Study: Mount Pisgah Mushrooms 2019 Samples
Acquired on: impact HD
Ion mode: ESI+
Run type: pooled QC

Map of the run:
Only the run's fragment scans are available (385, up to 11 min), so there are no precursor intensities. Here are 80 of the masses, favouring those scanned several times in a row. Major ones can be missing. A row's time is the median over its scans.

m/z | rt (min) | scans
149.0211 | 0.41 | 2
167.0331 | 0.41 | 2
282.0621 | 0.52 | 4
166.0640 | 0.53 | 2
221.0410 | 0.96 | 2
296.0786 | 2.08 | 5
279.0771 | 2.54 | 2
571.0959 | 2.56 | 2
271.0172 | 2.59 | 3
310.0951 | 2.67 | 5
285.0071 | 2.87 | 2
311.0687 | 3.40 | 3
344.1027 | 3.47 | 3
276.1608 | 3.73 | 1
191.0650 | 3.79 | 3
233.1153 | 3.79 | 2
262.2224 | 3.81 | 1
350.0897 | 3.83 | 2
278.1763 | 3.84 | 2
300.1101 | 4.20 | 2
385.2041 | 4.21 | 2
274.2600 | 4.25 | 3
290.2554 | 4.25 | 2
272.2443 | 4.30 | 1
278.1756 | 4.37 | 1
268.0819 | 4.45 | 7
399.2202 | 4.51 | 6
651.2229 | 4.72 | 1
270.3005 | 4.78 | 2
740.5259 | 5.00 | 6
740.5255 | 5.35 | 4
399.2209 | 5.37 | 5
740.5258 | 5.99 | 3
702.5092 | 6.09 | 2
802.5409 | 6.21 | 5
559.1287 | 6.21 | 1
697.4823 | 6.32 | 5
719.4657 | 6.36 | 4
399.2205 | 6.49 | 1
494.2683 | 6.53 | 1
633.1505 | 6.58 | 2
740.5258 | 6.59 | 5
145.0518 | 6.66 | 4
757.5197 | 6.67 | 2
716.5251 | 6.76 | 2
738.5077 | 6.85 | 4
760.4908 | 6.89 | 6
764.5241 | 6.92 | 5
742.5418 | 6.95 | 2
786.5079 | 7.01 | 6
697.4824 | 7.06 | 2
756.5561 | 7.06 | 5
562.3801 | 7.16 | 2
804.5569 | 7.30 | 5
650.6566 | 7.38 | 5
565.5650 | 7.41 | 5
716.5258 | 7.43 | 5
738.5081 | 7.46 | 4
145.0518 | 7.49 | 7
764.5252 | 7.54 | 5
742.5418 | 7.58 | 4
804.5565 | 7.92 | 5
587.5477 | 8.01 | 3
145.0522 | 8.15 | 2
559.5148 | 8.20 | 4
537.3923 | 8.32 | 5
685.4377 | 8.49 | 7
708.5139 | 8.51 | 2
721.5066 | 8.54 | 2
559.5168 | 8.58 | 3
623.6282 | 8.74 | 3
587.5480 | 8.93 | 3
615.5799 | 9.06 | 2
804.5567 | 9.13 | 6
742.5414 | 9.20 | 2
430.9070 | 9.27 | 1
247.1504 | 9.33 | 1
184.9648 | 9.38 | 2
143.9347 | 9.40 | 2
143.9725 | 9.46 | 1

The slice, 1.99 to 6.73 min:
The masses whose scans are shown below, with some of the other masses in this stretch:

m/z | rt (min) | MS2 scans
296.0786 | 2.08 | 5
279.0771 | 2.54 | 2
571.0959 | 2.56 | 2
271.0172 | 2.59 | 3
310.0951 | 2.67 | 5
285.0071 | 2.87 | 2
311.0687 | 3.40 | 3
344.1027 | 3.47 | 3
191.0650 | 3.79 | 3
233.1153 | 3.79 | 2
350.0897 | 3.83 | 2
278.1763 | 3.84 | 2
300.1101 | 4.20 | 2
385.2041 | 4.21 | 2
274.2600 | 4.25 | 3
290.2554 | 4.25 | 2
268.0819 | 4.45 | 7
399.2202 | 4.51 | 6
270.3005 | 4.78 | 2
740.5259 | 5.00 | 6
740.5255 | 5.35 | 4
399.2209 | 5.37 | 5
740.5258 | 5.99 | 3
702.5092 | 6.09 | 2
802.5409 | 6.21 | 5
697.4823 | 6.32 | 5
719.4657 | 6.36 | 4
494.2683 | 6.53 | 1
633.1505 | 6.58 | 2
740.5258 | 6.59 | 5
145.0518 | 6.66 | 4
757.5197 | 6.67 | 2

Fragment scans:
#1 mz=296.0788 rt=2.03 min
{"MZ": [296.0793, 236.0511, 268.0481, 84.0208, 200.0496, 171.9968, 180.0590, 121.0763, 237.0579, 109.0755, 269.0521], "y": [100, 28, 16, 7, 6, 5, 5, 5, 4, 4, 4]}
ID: By mass alone: 121.0763 C7H9N2+, 109.0755 C6H9N2+.

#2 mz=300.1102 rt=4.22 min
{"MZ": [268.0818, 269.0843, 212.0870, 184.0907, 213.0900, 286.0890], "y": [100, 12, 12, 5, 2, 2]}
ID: Unassigned.

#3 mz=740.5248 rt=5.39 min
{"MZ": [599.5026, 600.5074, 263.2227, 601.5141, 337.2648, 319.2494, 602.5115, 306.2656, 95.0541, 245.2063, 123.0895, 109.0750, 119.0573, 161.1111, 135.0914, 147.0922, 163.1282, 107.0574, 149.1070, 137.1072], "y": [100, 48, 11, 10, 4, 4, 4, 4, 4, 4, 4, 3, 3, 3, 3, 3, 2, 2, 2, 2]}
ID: [M+H]+ of PE 36:4, C41H74NO8P (rule-based lipid annotation). Sum composition; the individual chains are not resolved.
Fragment ions:
  263.2227: C14H31O4+
  306.2656: C16H36NO4+
  319.2494: C17H35O5+
  599.5026: C39H67O4+

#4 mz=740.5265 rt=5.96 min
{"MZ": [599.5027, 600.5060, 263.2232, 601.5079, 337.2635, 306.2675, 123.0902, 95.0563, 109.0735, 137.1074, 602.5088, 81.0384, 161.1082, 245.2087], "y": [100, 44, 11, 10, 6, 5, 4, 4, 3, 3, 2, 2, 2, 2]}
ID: PE 36:4, C41H74NO8P, [M+H]+; phosphatidylethanolamine by its class-specific fragments.
Fragment ions:
  263.2232: C17H29NO+•
  599.5027: C39H67O4+

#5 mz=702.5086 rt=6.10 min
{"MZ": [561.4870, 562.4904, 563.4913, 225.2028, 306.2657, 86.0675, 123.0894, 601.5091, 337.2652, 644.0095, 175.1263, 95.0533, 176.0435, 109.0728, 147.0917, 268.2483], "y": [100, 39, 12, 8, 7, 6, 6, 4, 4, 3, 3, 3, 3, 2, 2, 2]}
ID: Lipid: PE 33:2 (C38H72NO8P, [M+H]+). Sum composition; the individual chains are not resolved.
Fragment ions:
  561.4870: C36H65O4+

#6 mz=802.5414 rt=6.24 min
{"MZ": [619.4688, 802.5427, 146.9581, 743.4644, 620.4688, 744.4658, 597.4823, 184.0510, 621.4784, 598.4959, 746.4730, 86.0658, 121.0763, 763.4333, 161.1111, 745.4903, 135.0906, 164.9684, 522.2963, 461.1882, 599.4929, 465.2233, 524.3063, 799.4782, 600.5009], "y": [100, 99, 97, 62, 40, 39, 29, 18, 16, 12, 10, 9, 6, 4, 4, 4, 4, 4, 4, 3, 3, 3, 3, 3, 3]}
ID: Precursor loses C3H9N to 743.4644. By mass alone: 121.0763 C7H9N2+.

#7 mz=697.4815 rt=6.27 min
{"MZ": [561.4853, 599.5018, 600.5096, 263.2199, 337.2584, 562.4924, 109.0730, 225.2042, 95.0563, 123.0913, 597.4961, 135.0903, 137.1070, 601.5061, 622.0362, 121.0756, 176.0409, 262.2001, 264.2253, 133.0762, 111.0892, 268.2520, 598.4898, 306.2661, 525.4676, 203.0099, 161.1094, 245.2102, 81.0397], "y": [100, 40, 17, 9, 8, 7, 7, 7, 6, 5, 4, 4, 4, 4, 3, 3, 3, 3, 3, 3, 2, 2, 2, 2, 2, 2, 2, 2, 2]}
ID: Likely the lipid PA 36:4 (C39H69O8P, [M+H]+).
Fragment ions:
  561.4853: C36H65O4+
  599.5018: C39H67O4+
  600.5096: C39H68O4+•

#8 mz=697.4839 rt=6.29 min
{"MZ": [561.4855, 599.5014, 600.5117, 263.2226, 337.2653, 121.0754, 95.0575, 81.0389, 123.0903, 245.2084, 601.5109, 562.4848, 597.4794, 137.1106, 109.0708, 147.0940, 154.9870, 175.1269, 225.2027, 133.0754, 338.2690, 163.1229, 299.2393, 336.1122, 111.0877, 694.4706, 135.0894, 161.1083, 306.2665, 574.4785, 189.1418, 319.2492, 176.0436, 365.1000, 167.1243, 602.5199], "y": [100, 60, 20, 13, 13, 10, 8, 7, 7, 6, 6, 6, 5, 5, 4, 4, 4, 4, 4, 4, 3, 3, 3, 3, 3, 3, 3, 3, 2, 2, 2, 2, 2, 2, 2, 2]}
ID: Likely the lipid PA 36:4 (C39H69O8P, [M+H]+).
Fragment ions:
  263.2226: C14H31O4+
  561.4855: C36H65O4+
  599.5014: C39H67O4+
  600.5117: C39H68O4+•

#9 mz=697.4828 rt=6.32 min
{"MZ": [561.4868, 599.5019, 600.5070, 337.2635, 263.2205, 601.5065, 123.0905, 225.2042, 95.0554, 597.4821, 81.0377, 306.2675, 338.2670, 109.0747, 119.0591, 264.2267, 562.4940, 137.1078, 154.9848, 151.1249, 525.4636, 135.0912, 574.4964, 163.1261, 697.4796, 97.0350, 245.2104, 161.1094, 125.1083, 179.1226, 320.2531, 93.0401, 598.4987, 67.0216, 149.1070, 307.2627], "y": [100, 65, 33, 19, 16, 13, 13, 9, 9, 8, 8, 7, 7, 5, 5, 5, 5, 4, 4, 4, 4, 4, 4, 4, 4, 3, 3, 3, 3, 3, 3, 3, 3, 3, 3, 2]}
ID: Likely the lipid PA 36:4 (C39H69O8P, [M+H]+).
Fragment ions:
  263.2205: C14H31O4+
  561.4868: C36H65O4+
  599.5019: C39H67O4+
  697.4796: C39H70O8P+ (precursor)

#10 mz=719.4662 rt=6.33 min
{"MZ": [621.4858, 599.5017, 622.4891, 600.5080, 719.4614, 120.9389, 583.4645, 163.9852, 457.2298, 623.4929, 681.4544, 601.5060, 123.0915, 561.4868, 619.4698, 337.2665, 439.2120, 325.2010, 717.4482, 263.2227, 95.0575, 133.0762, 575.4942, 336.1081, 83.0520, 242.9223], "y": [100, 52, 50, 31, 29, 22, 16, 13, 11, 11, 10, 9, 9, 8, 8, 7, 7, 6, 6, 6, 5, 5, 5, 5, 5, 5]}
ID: Comes out with scan 7, and the two masses fit one molecule, C39H69O8P, as [M+H]+ there and [M+Na]+ here. So this ion is probably C39H69NaO8P+.
Fragment ions:
  263.2227: C14H31O4+
  325.2010: C18H29O5+
  599.5017: C37H68NaO4+
  621.4858: C39H66NaO4+
  719.4614: C39H69NaO8P+ (precursor)

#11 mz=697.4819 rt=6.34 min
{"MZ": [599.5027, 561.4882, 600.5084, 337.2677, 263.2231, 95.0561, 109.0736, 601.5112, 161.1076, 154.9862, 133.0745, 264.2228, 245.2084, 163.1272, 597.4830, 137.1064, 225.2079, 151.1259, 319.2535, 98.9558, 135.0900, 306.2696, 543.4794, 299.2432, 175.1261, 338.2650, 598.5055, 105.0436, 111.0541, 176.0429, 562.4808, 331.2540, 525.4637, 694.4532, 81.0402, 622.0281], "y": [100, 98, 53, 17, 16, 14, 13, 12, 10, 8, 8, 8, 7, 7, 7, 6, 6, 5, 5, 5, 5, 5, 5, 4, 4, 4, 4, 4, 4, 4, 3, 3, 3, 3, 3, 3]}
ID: Likely formula C39H69O8P ([M+H]+, ion C39H70O8P+). Likely class: Glycerophospholipids.
Fragment ions:
  263.2231: C14H31O4+
  543.4794: C36H63O3+
  561.4882: C36H65O4+
  599.5027: C39H67O4+
  600.5084: C39H68O4+•

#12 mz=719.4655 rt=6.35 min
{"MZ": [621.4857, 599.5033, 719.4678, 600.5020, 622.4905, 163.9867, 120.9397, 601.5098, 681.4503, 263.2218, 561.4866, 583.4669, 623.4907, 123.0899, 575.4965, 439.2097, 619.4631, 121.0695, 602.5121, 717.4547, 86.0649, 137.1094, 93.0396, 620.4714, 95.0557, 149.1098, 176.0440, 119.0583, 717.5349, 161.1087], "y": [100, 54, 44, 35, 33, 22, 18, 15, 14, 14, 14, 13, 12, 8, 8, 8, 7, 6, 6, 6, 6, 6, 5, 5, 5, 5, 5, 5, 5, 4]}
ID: Appears at about the same time as scan 7, and the two masses fit one molecule, C39H69O8P, as [M+H]+ there and [M+Na]+ here. So this ion is probably C39H69NaO8P+.
Fragment ions:
  263.2218: C14H31O4+
  599.5033: C37H68NaO4+
  621.4857: C39H66NaO4+
  719.4678: C39H69NaO8P+ (precursor)

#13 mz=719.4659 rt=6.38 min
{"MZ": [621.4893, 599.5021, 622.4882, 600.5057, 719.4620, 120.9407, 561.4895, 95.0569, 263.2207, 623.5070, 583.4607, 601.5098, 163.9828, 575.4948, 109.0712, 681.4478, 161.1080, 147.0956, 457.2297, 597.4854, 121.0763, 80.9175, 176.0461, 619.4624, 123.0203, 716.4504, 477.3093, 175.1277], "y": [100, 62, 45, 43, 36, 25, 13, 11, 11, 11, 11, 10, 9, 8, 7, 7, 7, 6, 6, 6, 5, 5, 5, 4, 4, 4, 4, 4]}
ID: Appears at about the same time as scan 7, and together they fit one molecule, C39H69O8P, as [M+H]+ there and [M+Na]+ here. The ion is then C39H69NaO8P+.

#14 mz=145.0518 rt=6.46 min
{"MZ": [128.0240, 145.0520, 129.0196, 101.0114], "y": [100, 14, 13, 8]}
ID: Likely formula C7H4N4 ([M+H]+, ion C7H5N4+). This scan alone may not settle the call.

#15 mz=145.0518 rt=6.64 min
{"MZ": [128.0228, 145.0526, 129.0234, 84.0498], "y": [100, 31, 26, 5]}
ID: Best ion formula, uncertain: C7H5N4+. This scan alone may not settle the call.

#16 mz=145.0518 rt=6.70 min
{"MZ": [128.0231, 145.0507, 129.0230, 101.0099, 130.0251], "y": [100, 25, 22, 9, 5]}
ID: The ion is C7H5N4+. This scan alone may not settle the call.

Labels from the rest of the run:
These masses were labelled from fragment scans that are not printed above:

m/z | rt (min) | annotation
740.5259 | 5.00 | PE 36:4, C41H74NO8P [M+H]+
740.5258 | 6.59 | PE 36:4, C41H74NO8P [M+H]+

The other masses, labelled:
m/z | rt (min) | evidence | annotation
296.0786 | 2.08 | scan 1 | not assigned
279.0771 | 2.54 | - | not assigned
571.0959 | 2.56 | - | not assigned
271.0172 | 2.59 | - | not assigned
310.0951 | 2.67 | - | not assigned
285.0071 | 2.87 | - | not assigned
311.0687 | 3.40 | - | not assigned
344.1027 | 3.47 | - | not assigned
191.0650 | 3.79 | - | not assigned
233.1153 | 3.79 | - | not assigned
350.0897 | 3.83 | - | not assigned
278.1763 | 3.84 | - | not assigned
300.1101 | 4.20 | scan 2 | not assigned
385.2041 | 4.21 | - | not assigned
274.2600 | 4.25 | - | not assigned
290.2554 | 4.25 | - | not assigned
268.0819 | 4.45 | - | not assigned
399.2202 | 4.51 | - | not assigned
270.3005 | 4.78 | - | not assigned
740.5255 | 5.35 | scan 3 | PE 36:4, C41H74NO8P [M+H]+
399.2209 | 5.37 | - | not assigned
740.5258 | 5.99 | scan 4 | PE 36:4, C41H74NO8P [M+H]+
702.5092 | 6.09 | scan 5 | PE 33:2, C38H72NO8P [M+H]+
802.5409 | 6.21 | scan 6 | not assigned
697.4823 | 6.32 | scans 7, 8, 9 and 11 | likely PA 36:4, C39H69O8P [M+H]+
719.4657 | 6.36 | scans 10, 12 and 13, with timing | probably [M+Na]+ of the molecule that gives 697.4823 (likely PA 36:4)
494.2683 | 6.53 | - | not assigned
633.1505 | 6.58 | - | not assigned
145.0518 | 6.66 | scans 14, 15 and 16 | probably C7H4N4 [M+H]+
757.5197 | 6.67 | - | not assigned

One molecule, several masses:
- At 6.32 min, 2 masses probably come from one molecule, likely PA 36:4 (C39H69O8P): 697.4823 [M+H]+ and 719.4657 [M+Na]+.